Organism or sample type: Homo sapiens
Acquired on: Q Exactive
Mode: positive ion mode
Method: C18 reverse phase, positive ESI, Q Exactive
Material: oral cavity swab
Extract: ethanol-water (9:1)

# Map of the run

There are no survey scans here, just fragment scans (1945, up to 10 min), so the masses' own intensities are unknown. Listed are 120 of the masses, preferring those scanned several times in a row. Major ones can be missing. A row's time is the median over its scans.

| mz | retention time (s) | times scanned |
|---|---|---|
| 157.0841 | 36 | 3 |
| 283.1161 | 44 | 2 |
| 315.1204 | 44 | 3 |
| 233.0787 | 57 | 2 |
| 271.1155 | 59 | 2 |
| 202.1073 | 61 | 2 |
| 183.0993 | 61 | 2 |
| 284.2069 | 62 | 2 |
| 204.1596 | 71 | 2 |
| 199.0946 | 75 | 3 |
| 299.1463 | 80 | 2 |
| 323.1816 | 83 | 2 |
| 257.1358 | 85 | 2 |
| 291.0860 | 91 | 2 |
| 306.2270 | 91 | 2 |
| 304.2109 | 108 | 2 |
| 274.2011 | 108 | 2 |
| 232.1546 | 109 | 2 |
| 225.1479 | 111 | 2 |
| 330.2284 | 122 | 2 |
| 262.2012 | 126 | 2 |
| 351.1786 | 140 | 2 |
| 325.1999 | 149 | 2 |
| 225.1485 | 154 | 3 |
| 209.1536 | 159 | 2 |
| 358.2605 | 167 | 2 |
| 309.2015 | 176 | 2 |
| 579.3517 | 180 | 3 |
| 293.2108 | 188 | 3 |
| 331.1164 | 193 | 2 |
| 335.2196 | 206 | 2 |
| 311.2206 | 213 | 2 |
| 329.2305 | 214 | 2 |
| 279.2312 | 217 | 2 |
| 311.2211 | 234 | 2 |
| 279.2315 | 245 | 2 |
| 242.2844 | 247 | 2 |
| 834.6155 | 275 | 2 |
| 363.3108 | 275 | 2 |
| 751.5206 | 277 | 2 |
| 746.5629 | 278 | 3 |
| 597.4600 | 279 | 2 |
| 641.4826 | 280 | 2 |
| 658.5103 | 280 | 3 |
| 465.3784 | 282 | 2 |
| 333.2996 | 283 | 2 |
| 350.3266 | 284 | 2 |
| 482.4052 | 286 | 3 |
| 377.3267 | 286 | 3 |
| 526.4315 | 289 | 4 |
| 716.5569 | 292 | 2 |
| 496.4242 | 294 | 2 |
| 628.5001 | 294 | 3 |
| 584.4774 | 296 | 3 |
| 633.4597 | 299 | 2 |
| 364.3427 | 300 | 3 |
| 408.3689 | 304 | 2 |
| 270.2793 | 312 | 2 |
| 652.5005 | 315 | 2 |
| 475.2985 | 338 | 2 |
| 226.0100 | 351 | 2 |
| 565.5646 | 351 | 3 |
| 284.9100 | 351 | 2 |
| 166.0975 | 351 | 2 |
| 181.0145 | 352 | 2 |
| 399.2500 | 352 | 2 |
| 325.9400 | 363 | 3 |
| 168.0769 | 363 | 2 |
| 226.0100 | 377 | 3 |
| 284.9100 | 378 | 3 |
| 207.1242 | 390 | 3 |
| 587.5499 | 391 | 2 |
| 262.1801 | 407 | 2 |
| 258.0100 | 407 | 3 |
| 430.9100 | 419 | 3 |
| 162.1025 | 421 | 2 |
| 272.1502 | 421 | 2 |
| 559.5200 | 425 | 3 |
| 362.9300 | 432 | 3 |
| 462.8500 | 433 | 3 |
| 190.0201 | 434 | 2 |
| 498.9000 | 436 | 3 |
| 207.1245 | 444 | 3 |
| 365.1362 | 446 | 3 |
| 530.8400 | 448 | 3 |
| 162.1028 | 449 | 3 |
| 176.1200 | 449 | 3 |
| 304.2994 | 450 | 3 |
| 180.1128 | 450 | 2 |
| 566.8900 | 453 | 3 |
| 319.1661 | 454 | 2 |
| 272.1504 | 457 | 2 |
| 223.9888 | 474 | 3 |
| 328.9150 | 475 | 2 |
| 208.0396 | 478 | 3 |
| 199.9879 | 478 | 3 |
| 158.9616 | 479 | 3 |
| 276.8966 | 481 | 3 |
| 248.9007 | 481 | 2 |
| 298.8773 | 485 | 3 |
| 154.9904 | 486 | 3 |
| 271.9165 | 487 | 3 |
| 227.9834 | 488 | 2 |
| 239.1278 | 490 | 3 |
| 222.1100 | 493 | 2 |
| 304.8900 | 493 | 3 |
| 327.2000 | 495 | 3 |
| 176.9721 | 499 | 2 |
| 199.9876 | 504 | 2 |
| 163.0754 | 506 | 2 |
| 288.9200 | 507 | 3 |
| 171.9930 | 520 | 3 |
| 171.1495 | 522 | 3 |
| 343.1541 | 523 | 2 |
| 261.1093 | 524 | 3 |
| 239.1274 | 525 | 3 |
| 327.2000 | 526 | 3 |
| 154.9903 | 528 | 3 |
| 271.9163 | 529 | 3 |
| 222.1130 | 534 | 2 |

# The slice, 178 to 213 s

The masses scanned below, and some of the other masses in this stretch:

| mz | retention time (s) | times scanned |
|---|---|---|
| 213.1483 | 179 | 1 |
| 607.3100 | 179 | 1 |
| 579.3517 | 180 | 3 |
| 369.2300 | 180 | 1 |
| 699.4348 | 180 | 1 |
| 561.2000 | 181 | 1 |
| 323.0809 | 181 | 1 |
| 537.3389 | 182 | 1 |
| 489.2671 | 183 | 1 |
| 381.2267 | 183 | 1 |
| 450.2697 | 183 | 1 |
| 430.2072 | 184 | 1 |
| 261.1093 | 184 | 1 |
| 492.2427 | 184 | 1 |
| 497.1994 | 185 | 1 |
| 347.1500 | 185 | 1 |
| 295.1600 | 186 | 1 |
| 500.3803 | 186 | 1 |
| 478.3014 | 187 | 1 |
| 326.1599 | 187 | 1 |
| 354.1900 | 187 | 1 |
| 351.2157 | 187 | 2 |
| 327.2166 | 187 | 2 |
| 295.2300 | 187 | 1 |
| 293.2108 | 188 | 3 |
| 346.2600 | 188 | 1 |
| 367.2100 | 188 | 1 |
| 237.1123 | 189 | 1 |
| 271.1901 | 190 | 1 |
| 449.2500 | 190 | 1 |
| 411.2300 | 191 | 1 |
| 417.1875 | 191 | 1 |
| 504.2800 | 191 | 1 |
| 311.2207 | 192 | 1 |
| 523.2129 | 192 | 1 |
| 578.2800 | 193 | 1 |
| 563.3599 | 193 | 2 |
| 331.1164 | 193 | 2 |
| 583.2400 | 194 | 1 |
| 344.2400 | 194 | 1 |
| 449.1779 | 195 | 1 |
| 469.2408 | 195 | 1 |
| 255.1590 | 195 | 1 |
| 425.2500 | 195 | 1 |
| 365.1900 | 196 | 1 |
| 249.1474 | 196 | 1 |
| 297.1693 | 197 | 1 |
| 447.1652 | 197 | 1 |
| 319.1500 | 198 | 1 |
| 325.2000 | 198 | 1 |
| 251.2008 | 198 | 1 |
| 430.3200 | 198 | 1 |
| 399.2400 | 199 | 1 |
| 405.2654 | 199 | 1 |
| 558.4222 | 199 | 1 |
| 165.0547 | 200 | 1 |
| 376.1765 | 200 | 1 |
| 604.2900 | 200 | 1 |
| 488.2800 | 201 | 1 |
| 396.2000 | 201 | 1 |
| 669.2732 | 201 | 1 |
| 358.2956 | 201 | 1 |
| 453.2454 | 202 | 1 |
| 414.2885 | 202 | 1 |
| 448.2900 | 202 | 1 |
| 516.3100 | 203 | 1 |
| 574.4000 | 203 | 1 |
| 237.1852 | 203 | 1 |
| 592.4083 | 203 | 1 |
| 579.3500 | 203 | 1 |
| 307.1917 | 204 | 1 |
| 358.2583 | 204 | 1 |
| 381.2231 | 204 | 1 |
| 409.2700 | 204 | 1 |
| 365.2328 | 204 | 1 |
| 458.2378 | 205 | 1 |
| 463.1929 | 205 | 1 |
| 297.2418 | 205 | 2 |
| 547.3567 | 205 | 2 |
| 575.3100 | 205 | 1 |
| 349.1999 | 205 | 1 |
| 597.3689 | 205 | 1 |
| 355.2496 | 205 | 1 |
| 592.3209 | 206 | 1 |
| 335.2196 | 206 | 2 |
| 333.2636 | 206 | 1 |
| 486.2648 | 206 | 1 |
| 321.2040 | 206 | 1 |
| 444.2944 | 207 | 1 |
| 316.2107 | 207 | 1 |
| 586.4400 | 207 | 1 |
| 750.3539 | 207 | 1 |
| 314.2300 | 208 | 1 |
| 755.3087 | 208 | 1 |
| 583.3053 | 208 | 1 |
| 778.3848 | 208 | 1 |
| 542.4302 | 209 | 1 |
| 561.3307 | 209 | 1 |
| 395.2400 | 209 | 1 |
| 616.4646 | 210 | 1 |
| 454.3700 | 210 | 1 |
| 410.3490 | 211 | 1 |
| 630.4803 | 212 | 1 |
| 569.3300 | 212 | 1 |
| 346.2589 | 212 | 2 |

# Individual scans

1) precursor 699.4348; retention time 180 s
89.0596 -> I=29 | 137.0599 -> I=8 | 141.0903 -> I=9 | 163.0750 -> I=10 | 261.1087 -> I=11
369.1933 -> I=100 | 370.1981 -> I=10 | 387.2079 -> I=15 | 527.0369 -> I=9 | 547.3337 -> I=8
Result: Tentatively Laidlomycin, CCC(=O)OC(C(C)C(=O)O)C(C)C1OC2(CCC(C)(C3CCC(C)(C4OC(C5OC(O)(CO)C(C)CC5C)CC4C)O3)O2)CC(O)C1C or a related isomer (C37H62O12, [M+H]+). A better scan would help confirm this.
Ranked candidates for C37H62O12 [M+H]+:
  Laidlomycin, CCC(=O)OC(C(C)C(=O)O)C(C)C1OC2(CCC(C)(C3CCC(C)(C4OC(C5OC(O)(CO)C(C)CC5C)CC4C)O3)O2)CC(O)C1C, p=23%
  CC1CC(C)C(O)(CO)OC1C1CC(C)C(C2(C)CCC(C3(C)CCC4(CC(O)C(C)C(C(C)C(CCC(=O)O)C(C)C(=O)O)O4)O3)O2)O1, p=5%
  CCC1(C2OC(C3OC(O)(CO)C(C)CC3C)CC2C)CCC(C2(C)CCC3(CC(OC(C)=O)C(C)C(C(C)C(CC(=O)O)OC)O3)O2)O1 (in silico), p=3%
  none of these, p=69%
Peaks:
  89.0596 = C4H9O2+
  137.0599 = C8H9O2+
  141.0903 = C8H13O2+
  163.0750 = C10H11O2+
  369.1933 = C19H29O7+

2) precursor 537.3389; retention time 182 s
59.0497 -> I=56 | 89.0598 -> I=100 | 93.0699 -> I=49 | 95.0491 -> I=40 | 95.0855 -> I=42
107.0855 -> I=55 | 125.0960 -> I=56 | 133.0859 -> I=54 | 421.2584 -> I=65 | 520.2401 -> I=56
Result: Best ion formula, uncertain: C30H49O8+. A better scan would help confirm this.
Peaks:
  59.0497 = C3H7O+
  93.0699 = C7H9+
  95.0491 = C6H7O+
  95.0855 = C7H11+
  107.0855 = C8H11+
  125.0960 = C8H13O+
  421.2584 = C24H37O6+ (loss of C6H12O2)

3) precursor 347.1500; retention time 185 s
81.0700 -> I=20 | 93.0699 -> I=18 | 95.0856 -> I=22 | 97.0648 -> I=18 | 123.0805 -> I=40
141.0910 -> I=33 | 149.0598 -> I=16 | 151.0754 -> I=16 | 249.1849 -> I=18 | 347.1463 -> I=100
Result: Best ion formula, uncertain: C19H23O6+. This spectrum alone may not be enough to confirm it.
Peaks:
  81.0700 = C6H9+
  93.0699 = C7H9+
  95.0856 = C7H11+
  97.0648 = C6H9O+
  123.0805 = C8H11O+
  141.0910 = C8H13O2+
  149.0598 = C9H9O2+ (loss of C10H14O4)
  151.0754 = C9H11O2+ (loss of C10H12O4)
  347.1463 = precursor

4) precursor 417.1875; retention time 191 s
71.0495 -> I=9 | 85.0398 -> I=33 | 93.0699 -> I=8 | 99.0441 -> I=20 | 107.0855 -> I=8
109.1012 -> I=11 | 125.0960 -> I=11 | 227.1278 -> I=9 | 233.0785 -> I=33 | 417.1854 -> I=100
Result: Small ions: 109.1012 C8H13+, 107.0855 C8H11+, 93.0699 C7H9+, 85.0398 C3H5N2O+. Tentative formulas, best first: C18H29N2O9+ 0.17. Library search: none.

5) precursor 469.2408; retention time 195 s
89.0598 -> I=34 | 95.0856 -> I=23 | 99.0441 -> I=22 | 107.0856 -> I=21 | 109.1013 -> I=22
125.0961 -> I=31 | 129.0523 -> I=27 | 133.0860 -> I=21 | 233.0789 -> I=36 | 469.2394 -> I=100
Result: Best ion formula, uncertain: C22H38NaO9+.
Peaks:
  89.0598 = C4H9O2+
  95.0856 = C7H11+
  99.0441 = C5H7O2+
  107.0856 = C8H11+
  109.1013 = C8H13+
  125.0961 = C8H13O+
  129.0523 = C4H10NaO3+
  133.0860 = C6H13O3+
  233.0789 = C11H14NaO4+
  469.2394 = precursor

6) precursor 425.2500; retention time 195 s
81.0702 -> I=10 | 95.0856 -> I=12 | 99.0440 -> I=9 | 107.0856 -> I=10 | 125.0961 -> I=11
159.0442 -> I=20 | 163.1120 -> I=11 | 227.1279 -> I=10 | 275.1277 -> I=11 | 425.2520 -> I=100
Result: Best ion formula, uncertain: C23H37O7+. A better scan would help confirm this.
Peaks:
  81.0702 = C6H9+
  95.0856 = C7H11+
  99.0440 = C5H7O2+
  107.0856 = C8H11+
  125.0961 = C8H13O+
  159.0442 = C10H7O2+
  163.1120 = C11H15O+
  227.1279 = C12H19O4+ (loss of C11H18O3)
  425.2520 = precursor

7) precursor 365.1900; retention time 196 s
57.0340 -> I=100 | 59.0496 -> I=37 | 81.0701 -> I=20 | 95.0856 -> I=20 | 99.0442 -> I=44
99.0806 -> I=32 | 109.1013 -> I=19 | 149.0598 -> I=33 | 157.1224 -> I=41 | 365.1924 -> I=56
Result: Small ions: 109.1013 C8H13+, 95.0856 C7H11+, 81.0701 C6H9+, 59.0496 C3H7O+, 57.0340 C3H5O+. Tentative formulas, best first: C19H29N2O3S+ 0.22. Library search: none.

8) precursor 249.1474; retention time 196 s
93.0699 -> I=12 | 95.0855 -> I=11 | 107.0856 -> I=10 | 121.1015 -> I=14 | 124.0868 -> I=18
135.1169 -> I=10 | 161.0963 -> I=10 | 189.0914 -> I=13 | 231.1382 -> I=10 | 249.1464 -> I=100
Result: Neutral losses: H2O to 231.1382. Small ions: 135.1169 C10H15+, 121.1015 C9H13+, 107.0856 C8H11+, 95.0855 C7H11+, 93.0699 C7H9+. Formula: undetermined. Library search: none.

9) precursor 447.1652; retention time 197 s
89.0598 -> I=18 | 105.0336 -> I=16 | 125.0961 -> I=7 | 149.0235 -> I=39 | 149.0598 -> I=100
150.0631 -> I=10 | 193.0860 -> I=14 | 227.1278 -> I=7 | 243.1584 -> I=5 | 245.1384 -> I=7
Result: Best ion formula, uncertain: C23H27O9+.
Peaks:
  89.0598 = C4H9O2+
  105.0336 = C7H5O+
  125.0961 = C8H13O+
  149.0235 = C8H5O3+
  149.0598 = C9H9O2+
  193.0860 = C11H13O3+
  227.1278 = C12H19O4+
  245.1384 = C12H21O5+

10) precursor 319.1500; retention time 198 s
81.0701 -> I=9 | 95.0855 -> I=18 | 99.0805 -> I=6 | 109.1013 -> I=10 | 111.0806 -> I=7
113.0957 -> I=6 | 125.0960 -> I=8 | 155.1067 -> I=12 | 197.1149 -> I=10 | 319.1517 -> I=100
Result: Small ions: 109.1013 C8H13+, 95.0855 C7H11+, 81.0701 C6H9+. Tentative formulas, best first: C13H23N2O7+ 0.33. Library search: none.

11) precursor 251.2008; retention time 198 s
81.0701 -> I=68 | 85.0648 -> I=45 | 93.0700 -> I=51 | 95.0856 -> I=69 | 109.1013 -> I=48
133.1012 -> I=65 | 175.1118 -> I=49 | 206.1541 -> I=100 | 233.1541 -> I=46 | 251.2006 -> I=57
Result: C16H27O2+; most likely C16H26O2 as [M+H]+. No structure assigned.
Peaks:
  81.0701 = C6H9+ (loss of C10H18O2)
  85.0648 = C5H9O+ (loss of C11H18O)
  93.0700 = C7H9+ (loss of C9H18O2)
  95.0856 = C7H11+ (loss of C9H16O2)
  109.1013 = C8H13+ (loss of C8H14O2)
  133.1012 = C10H13+ (loss of C6H14O2)
  251.2006 = precursor

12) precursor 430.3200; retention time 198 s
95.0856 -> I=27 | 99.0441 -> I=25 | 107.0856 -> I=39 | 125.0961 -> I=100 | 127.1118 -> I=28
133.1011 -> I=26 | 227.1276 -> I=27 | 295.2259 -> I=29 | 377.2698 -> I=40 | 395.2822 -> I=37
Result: Best ion formula, uncertain: C23H44NO6+. A better scan would help confirm this.
Peaks:
  95.0856 = C7H11+
  99.0441 = C5H7O2+
  107.0856 = C8H11+
  125.0961 = C8H13O+
  127.1118 = C8H15O+
  133.1011 = C10H13+
  227.1276 = C12H19O4+
  295.2259 = C18H31O3+ (loss of C5H13NO3)
  377.2698 = C23H37O4+ (loss of 2 H2O + NH3)
  395.2822 = C23H39O5+ (loss of H2O + NH3)

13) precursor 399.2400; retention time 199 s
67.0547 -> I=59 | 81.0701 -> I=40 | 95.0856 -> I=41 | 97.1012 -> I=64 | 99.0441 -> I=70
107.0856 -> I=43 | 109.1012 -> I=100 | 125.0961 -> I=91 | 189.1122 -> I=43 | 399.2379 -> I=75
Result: Best ion formula, uncertain: C21H35O7+. A better scan would help confirm this.
Peaks:
  67.0547 = C5H7+
  81.0701 = C6H9+
  95.0856 = C7H11+
  97.1012 = C7H13+
  99.0441 = C5H7O2+
  107.0856 = C8H11+
  109.1012 = C8H13+
  125.0961 = C8H13O+
  189.1122 = C9H17O4+
  399.2379 = precursor

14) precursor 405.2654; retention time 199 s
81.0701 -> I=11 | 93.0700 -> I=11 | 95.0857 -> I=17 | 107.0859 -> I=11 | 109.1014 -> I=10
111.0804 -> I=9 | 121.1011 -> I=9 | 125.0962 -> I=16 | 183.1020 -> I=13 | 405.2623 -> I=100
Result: Small ions: 121.1011 C9H13+, 109.1014 C8H13+, 107.0859 C8H11+, 95.0857 C7H11+, 93.0700 C7H9+, 81.0701 C6H9+. Formula: undetermined. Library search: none.

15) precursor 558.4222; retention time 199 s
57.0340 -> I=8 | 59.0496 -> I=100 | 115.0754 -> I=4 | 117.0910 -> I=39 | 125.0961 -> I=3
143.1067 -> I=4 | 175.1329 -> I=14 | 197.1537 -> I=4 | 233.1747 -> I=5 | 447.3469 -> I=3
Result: C27H56O10, seen as [M+NH4]+; assigned to PPG (9), CC(O)COC(C)COC(C)COC(C)COC(C)COC(C)COC(C)COC(C)COC(C)CO. Likely class: Organooxygen compounds.
Ranked candidates for C27H56O10 [M+NH4]+:
  PPG (9), CC(O)COC(C)COC(C)COC(C)COC(C)COC(C)COC(C)COC(C)COC(C)CO, p=91%
  none of these, p=9%
Peaks:
  57.0340 = C3H5O+
  59.0496 = C3H7O+
  115.0754 = C6H11O2+
  117.0910 = C6H13O2+
  143.1067 = C8H15O2+
  175.1329 = C9H19O3+
  233.1747 = C12H25O4+

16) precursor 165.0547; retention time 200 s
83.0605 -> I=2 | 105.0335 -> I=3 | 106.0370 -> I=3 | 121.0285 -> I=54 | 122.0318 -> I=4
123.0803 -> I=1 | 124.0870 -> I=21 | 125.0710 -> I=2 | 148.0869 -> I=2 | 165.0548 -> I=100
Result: Best ion formula, uncertain: C9H9O3+.
Peaks:
  105.0335 = C7H5O+ (loss of C2H4O2)
  121.0285 = C7H5O2+ (loss of C2H4O)
  165.0548 = precursor

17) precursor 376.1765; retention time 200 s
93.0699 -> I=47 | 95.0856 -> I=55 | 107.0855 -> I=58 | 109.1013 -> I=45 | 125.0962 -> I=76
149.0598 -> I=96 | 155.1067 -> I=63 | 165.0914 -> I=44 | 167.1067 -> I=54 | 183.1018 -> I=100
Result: Best ion formula, uncertain: C20H26NO6+. A better scan would help confirm this.
Peaks:
  93.0699 = C7H9+
  95.0856 = C7H11+
  107.0855 = C8H11+
  109.1013 = C8H13+
  125.0962 = C8H13O+
  149.0598 = C9H9O2+
  155.1067 = C9H15O2+
  165.0914 = C10H13O2+
  167.1067 = C10H15O2+
  183.1018 = C10H15O3+ (loss of C10H11NO3)

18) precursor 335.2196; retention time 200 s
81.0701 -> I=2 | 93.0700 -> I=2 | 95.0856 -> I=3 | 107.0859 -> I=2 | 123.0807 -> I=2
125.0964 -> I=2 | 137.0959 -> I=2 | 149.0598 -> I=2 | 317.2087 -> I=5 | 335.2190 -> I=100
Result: Best ion formula, uncertain: C18H32NaO4+.
Peaks:
  81.0701 = C6H9+
  93.0700 = C7H9+
  95.0856 = C7H11+
  107.0859 = C8H11+
  123.0807 = C8H11O+
  125.0964 = C8H13O+
  137.0959 = C9H13O+ (loss of C9H19NaO3)
  149.0598 = C9H9O2+
  317.2087 = C18H30NaO3+ (loss of H2O)
  335.2190 = precursor

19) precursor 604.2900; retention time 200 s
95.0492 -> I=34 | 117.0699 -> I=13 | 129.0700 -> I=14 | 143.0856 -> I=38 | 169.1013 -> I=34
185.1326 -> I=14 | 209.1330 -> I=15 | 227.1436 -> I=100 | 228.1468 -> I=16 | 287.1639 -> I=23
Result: Small ions: 169.1013 C13H13+, 143.0856 C11H11+, 129.0700 C10H9+, 117.0699 C9H9+. Tentative formulas, best first: C35H42NO8+ 0.14. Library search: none.

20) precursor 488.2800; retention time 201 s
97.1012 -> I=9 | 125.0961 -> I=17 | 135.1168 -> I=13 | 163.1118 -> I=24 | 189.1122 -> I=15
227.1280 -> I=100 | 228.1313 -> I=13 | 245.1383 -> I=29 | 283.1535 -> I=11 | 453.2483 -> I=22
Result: Small ions: 135.1168 C10H15+, 97.1012 C7H13+. Formula: undetermined. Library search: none.

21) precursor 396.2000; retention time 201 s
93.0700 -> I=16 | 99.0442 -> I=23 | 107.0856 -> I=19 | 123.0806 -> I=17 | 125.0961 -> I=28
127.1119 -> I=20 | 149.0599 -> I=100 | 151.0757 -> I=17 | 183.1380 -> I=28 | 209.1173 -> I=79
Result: C20H30NO7+; most likely C20H26O7 as [M+NH4]+. No structure assigned. A better scan would help confirm this.
Peaks:
  93.0700 = C7H9+
  99.0442 = C5H7O2+
  107.0856 = C8H11+
  123.0806 = C8H11O+
  125.0961 = C8H13O+
  127.1119 = C8H15O+
  149.0599 = C9H9O2+
  151.0757 = C9H11O2+
  183.1380 = C11H19O2+
  209.1173 = C12H17O3+ (loss of C8H13NO4)

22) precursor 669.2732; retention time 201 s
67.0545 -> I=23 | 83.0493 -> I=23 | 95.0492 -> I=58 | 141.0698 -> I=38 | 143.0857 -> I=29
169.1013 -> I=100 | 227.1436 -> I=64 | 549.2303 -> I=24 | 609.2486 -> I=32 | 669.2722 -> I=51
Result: C30H46NaO15+; most likely C30H46O15 as [M+Na]+. No structure assigned. This ion alone may not settle the call.
Peaks:
  67.0545 = C5H7+
  83.0493 = C5H7O+
  95.0492 = C6H7O+
  141.0698 = C11H9+
  143.0857 = C11H11+
  169.1013 = C13H13+
  227.1436 = C16H19O+
  609.2486 = C28H42NaO13+ (loss of C2H4O2)
  669.2722 = precursor

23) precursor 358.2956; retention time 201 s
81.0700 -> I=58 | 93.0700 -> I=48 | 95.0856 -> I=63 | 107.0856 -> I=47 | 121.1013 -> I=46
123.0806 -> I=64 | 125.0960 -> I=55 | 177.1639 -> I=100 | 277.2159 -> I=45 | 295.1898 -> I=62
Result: C20H40NO4+; most likely C20H36O4 as [M+NH4]+. No structure assigned. A better scan would help confirm this.
Peaks:
  81.0700 = C6H9+
  93.0700 = C7H9+
  95.0856 = C7H11+
  107.0856 = C8H11+
  121.1013 = C9H13+
  123.0806 = C8H11O+
  125.0960 = C8H13O+
  177.1639 = C13H21+
  277.2159 = C18H29O2+

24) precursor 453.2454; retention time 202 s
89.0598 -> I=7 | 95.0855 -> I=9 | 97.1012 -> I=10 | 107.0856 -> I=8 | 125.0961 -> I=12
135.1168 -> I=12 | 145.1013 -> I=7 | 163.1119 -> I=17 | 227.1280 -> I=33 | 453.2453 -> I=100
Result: Best ion formula, uncertain: C24H37O8+. This ion alone may not settle the call.
Peaks:
  89.0598 = C4H9O2+
  95.0855 = C7H11+
  97.1012 = C7H13+
  107.0856 = C8H11+
  125.0961 = C8H13O+
  135.1168 = C10H15+
  145.1013 = C11H13+
  163.1119 = C11H15O+
  227.1280 = C12H19O4+
  453.2453 = precursor

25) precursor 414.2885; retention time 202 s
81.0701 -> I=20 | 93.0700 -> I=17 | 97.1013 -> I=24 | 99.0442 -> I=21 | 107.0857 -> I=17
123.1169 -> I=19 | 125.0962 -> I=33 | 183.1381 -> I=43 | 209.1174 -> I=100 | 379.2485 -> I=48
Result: Small ions: 123.1169 C9H15+, 107.0857 C8H11+, 97.1013 C7H13+, 93.0700 C7H9+, 81.0701 C6H9+. Formula: undetermined. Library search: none.

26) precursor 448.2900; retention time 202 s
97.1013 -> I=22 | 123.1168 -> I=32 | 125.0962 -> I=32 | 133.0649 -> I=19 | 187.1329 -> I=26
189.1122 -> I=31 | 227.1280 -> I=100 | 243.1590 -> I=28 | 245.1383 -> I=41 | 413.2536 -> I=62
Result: Best ion formula, uncertain: C22H42NO8+.
Peaks:
  97.1013 = C7H13+
  123.1168 = C9H15+
  125.0962 = C8H13O+
  133.0649 = C9H9O+
  187.1329 = C10H19O3+
  189.1122 = C9H17O4+
  227.1280 = C12H19O4+
  243.1590 = C13H23O4+
  245.1383 = C12H21O5+
  413.2536 = C22H37O7+ (loss of H2O + NH3)

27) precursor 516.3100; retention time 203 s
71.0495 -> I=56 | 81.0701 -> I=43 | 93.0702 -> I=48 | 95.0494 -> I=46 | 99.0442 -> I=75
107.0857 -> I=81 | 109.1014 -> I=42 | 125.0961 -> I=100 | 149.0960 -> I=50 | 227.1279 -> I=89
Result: Small ions: 109.1014 C8H13+, 107.0857 C8H11+, 93.0702 C7H9+, 81.0701 C6H9+. Tentative formulas, best first: C33H42NO4+ 0.24; C26H47NO7P+ 0.22. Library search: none.

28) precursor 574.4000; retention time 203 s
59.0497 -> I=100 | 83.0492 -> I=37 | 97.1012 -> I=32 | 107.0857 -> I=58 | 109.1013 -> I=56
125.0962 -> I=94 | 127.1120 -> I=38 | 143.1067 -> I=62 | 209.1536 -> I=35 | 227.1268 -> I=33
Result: Small ions: 109.1013 C8H13+, 107.0857 C8H11+, 97.1012 C7H13+, 59.0497 C3H7O+. Formula: undetermined. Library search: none.

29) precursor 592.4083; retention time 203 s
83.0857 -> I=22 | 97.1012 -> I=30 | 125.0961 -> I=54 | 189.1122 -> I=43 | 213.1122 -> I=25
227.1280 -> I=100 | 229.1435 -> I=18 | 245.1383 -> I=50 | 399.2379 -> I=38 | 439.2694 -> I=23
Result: Small ions: 97.1012 C7H13+, 83.0857 C6H11+. Formula: undetermined. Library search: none.

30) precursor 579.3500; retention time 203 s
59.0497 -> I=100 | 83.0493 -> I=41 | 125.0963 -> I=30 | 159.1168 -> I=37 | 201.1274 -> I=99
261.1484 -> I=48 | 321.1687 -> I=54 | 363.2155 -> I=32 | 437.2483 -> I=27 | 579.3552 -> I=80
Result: Elutes with scan 15, and the two masses fit one molecule, C27H56O10, as [M+NH4]+ there and [M+K]+ here. Going by this scan only: The ion is C32H51O9+. A better scan would help confirm this.
Peaks:
  59.0497 = C3H7O+
  83.0493 = C5H7O+
  125.0963 = C8H13O+
  159.1168 = C12H15+
  201.1274 = C14H17O+
  261.1484 = C16H21O3+
  321.1687 = C18H25O5+
  363.2155 = C21H31O5+
  579.3552 = precursor

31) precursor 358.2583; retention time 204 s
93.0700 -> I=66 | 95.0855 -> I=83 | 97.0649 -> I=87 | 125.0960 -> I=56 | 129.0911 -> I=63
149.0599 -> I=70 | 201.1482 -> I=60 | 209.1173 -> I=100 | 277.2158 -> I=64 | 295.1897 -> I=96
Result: Best ion formula, uncertain: C19H36NO5+.
Peaks:
  93.0700 = C7H9+
  95.0855 = C7H11+
  97.0649 = C6H9O+
  125.0960 = C8H13O+
  129.0911 = C7H13O2+
  149.0599 = C9H9O2+
  201.1482 = C11H21O3+ (loss of C8H15NO2)
  277.2158 = C18H29O2+
  295.1897 = C17H27O4+

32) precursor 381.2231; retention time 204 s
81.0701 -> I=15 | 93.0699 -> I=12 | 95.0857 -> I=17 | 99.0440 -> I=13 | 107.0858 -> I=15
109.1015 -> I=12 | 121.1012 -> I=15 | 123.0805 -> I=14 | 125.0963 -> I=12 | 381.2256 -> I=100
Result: Best ion formula, uncertain: C19H34NaO6+. This ion alone may not settle the call.
Peaks:
  81.0701 = C6H9+
  93.0699 = C7H9+
  95.0857 = C7H11+
  99.0440 = C5H7O2+
  107.0858 = C8H11+
  109.1015 = C8H13+
  121.1012 = C9H13+
  123.0805 = C8H11O+
  125.0963 = C8H13O+
  381.2256 = precursor

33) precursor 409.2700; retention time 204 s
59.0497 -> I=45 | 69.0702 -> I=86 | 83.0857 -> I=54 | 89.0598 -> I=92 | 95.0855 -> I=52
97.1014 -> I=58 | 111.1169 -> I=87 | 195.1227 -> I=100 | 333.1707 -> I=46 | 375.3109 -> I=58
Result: Small ions: 111.1169 C8H15+, 97.1014 C7H13+, 95.0855 C7H11+, 89.0598 C4H9O2+, 83.0857 C6H11+, 69.0702 C5H9+, 59.0497 C3H7O+. Often a marker: 89.0598 (polyethylene glycol unit); isomers are possible. Tentative formulas, best first: C22H37N2O5+ 0.20. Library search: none.

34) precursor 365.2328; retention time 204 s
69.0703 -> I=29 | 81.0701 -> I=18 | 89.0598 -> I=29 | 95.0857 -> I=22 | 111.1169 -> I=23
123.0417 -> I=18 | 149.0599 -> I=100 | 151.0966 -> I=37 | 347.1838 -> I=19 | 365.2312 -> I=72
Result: The ion is C21H33O5+. A better scan would help confirm this.
Peaks:
  69.0703 = C5H9+
  81.0701 = C6H9+
  95.0857 = C7H11+
  111.1169 = C8H15+
  149.0599 = C9H9O2+
  151.0966 = C6H15O4+
  365.2312 = precursor

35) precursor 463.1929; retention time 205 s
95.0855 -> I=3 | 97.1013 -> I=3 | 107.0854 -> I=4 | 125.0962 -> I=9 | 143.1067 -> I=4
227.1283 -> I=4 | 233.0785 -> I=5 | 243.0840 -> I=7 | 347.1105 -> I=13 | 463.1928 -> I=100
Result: Best ion formula, uncertain: C22H32NaO9+. A better scan would help confirm this.
Peaks:
  95.0855 = C7H11+
  97.1013 = C7H13+
  107.0854 = C8H11+
  125.0962 = C8H13O+
  143.1067 = C8H15O2+
  227.1283 = C12H19O4+
  233.0785 = C11H14NaO4+
  243.0840 = C9H16NaO6+
  347.1105 = C16H20NaO7+ (loss of C6H12O2)
  463.1928 = precursor

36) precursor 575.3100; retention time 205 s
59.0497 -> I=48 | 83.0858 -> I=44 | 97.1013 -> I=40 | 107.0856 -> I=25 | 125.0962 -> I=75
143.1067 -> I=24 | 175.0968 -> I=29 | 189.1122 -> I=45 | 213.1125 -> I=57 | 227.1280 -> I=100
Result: Best ion formula, uncertain: C28H47O12+.
Peaks:
  59.0497 = C3H7O+
  83.0858 = C6H11+
  97.1013 = C7H13+
  107.0856 = C8H11+
  125.0962 = C8H13O+
  143.1067 = C8H15O2+
  175.0968 = C8H15O4+
  189.1122 = C9H17O4+
  213.1125 = C11H17O4+
  227.1280 = C12H19O4+

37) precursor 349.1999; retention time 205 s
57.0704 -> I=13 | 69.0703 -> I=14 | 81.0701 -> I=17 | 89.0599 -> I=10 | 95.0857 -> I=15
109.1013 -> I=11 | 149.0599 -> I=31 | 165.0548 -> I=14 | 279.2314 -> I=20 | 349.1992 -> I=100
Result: Best ion formula, uncertain: C20H29O5+. A better scan would help confirm this.
Peaks:
  57.0704 = C4H9+
  69.0703 = C5H9+
  81.0701 = C6H9+
  95.0857 = C7H11+
  109.1013 = C8H13+
  149.0599 = C9H9O2+
  165.0548 = C9H9O3+ (loss of C11H20O2)
  349.1992 = precursor

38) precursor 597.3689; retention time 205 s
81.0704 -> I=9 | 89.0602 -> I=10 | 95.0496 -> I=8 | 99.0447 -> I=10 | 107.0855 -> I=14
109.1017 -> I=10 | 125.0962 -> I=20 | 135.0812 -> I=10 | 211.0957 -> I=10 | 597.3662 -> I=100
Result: Small ions: 135.0812 C9H11O+, 109.1017 C8H13+, 107.0855 C8H11+, 89.0602 C4H9O2+, 81.0704 C6H9+. Often a marker: 89.0602 (polyethylene glycol unit); isomers are possible. Formula: undetermined. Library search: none.

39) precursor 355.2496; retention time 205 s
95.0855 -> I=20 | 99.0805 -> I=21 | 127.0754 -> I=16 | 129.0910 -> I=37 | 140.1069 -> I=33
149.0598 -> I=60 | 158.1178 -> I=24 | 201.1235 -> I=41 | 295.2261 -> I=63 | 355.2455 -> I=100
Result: Best ion formula, uncertain: C20H35O5+. A better scan would help confirm this.
Peaks:
  95.0855 = C7H11+
  99.0805 = C6H11O+
  127.0754 = C7H11O2+
  129.0910 = C7H13O2+
  149.0598 = C9H9O2+
  295.2261 = C18H31O3+ (loss of C2H4O2)
  355.2455 = precursor

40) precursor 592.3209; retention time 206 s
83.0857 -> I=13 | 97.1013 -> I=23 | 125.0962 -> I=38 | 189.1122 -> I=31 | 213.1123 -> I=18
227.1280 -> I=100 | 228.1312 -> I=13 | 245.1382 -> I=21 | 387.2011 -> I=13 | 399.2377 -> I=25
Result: Small ions: 97.1013 C7H13+, 83.0857 C6H11+. Formula: undetermined. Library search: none.

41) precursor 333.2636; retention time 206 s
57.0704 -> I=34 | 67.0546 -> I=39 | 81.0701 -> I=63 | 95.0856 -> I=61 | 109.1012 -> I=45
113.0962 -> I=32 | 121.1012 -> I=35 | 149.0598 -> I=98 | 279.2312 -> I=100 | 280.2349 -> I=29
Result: Tentatively 9,10,11-trihydroxyoctadecanoic acid, CCCCCCCC(O)C(O)C(O)CCCCCCCC(=O)O or a related isomer (C18H36O5, [M+H]+). Likely class: Fatty Acyls.
Ranked candidates for C18H36O5 [M+H]+:
  9,10,11-trihydroxyoctadecanoic acid, CCCCCCCC(O)C(O)C(O)CCCCCCCC(=O)O, p=12%
  Isophloionolic acid, O=C(O)CCCCCCCC(O)C(O)CCCCCCCCO, p=5%
  9,10,12-trihydroxyoctadecanoic acid, CCCCCCC(O)CC(O)C(O)CCCCCCCC(=O)O, p=3%
  none of these, p=80%
Peaks:
  57.0704 = C4H9+
  67.0546 = C5H7+
  81.0701 = C6H9+
  95.0856 = C7H11+
  109.1012 = C8H13+
  113.0962 = C7H13O+
  121.1012 = C9H13+
  279.2312 = C18H31O2+ (loss of 3 H2O)

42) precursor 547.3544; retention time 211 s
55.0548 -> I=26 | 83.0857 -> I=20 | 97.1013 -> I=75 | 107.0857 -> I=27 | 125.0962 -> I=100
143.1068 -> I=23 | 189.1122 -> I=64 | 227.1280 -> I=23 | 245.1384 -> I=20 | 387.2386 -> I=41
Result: Small ions: 107.0857 C8H11+, 97.1013 C7H13+, 83.0857 C6H11+, 55.0548 C4H7+. Tentative formulas, best first: C34H47N2O4+ 0.10. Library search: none.

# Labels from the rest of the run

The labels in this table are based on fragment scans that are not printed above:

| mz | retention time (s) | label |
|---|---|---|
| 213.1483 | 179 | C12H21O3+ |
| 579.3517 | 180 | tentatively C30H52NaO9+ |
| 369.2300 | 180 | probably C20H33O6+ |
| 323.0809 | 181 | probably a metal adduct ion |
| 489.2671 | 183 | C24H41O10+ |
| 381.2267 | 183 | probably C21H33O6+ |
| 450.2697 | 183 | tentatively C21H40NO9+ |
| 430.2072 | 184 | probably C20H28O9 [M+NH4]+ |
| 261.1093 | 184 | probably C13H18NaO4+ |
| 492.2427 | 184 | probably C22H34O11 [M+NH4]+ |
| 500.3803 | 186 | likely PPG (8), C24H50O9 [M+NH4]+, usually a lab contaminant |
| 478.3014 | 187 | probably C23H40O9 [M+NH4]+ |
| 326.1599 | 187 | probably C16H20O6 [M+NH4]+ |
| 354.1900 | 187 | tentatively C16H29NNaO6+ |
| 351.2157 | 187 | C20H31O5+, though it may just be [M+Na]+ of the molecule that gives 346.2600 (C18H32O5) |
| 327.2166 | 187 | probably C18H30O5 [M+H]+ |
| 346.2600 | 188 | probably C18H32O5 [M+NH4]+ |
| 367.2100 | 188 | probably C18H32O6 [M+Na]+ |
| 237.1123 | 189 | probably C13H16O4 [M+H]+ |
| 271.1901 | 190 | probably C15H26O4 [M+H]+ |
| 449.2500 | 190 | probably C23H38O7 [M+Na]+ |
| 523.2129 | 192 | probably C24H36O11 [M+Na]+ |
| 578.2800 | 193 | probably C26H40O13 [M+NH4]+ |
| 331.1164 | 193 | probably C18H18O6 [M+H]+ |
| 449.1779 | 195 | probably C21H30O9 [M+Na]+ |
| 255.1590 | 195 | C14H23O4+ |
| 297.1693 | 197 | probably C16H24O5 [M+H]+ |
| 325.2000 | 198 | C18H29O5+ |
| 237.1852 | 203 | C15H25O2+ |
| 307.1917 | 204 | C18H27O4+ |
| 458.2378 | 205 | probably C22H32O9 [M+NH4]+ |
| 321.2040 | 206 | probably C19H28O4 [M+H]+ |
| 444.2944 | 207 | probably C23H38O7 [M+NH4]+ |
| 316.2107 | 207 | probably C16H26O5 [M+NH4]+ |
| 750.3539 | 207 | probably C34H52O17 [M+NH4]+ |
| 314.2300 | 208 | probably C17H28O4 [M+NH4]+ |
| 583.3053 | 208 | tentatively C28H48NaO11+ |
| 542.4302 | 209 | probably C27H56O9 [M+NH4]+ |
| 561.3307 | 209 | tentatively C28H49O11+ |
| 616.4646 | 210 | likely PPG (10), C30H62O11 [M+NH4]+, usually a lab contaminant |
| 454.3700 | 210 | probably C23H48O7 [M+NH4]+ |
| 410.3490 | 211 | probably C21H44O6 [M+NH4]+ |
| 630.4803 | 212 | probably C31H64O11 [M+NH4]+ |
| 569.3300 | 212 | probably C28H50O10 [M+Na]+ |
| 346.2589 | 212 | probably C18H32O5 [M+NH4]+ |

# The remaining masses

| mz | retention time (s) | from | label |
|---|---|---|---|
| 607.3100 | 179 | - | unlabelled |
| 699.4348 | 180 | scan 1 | tentatively Laidlomycin or an isomer, C37H62O12 [M+H]+ |
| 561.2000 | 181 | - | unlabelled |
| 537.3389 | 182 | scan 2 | tentatively C30H49O8+ |
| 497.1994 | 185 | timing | probably [M+Na]+ of the molecule that gives 492.2427 (C22H34O11) |
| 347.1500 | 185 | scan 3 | tentatively C19H23O6+ |
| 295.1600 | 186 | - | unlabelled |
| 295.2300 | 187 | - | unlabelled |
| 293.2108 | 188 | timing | probably [M+H-2H2O]+ of the molecule that gives 346.2600 (C18H32O5) |
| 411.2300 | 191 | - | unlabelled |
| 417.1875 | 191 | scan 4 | unlabelled |
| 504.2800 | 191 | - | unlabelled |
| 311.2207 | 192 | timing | probably [M+H-H2O]+ of the molecule that gives 346.2600 (C18H32O5) |
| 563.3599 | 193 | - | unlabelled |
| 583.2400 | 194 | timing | probably [M+Na]+ of the molecule that gives 578.2800 (C26H40O13) |
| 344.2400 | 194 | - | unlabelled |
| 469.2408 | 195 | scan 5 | tentatively C22H38NaO9+ |
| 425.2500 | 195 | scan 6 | tentatively C23H37O7+ |
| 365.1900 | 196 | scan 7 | unlabelled |
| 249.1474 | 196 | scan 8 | unlabelled |
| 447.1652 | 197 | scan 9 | tentatively C23H27O9+ |
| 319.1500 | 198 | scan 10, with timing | probably [M+Na]+ of the molecule that gives 297.1693 (C16H24O5) |
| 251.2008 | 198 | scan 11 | probably C16H26O2 [M+H]+ |
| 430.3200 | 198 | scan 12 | tentatively C23H44NO6+ |
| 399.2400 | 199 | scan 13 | tentatively C21H35O7+ |
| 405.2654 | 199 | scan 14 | unlabelled |
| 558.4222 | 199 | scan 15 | PPG (9), C27H56O10 [M+NH4]+, usually a lab contaminant |
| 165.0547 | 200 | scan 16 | tentatively C9H9O3+ |
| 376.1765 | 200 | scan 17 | tentatively C20H26NO6+ |
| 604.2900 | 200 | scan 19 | unlabelled |
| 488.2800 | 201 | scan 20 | unlabelled |
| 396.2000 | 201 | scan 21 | probably C20H26O7 [M+NH4]+ |
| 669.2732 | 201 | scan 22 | probably C30H46O15 [M+Na]+ |
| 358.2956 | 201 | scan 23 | probably C20H36O4 [M+NH4]+ |
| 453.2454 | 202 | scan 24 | tentatively C24H37O8+ |
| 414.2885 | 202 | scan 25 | unlabelled |
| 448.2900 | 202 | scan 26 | tentatively C22H42NO8+ |
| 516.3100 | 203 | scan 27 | unlabelled |
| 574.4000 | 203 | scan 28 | unlabelled |
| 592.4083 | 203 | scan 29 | unlabelled |
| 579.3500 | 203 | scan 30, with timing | probably C32H51O9+, though it may just be [M+K]+ of the molecule that gives 558.4222 (PPG (9)), usually a lab contaminant |
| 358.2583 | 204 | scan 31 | tentatively C19H36NO5+ |
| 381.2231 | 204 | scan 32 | tentatively C19H34NaO6+ |
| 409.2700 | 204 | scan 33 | unlabelled |
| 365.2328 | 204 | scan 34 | probably C21H33O5+ |
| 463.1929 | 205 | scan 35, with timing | probably [M+Na]+ of the molecule that gives 458.2378 (C22H32O9) |
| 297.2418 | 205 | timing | probably [M+H-2H2O]+ of the molecule that gives 333.2636 (tentatively 9,10,11-trihydroxyoctadecanoic acid or an isomer) |
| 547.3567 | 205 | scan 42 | unlabelled |
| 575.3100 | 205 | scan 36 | tentatively C28H47O12+ |
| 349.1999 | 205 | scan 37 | tentatively C20H29O5+ |
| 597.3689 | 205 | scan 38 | unlabelled |
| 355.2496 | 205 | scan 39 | tentatively C20H35O5+ |
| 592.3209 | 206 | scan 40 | unlabelled |
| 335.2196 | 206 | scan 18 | tentatively C18H32NaO4+ |
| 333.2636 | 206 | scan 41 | tentatively 9,10,11-trihydroxyoctadecanoic acid or an isomer, C18H36O5 [M+H]+ |
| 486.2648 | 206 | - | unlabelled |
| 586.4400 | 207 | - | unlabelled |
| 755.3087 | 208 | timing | probably [M+Na]+ of the molecule that gives 750.3539 (C34H52O17) |
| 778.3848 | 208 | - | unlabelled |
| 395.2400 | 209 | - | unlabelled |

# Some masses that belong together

- At 184 s, 2 masses probably come from one molecule, C22H34O11: 492.2427 [M+NH4]+ and 497.1994 [M+Na]+.
- At 188 s, 3 masses probably come from one molecule, C18H32O5: 346.2600 [M+NH4]+, 311.2207 [M+H-H2O]+ and 293.2108 [M+H-2H2O]+.
- At 193 s, 2 masses probably come from one molecule, C26H40O13: 578.2800 [M+NH4]+ and 583.2400 [M+Na]+.
- At 197 s, 2 masses probably come from one molecule, C16H24O5: 297.1693 [M+H]+ and 319.1500 [M+Na]+.
- At 205 s, 2 masses probably come from one molecule, C22H32O9: 458.2378 [M+NH4]+ and 463.1929 [M+Na]+.
- At 206 s, 2 masses probably come from one molecule, tentatively 9,10,11-trihydroxyoctadecanoic acid or an isomer (C18H36O5): 333.2636 [M+H]+ and 297.2418 [M+H-2H2O]+.
- At 207 s, 2 masses probably come from one molecule, C34H52O17: 750.3539 [M+NH4]+ and 755.3087 [M+Na]+.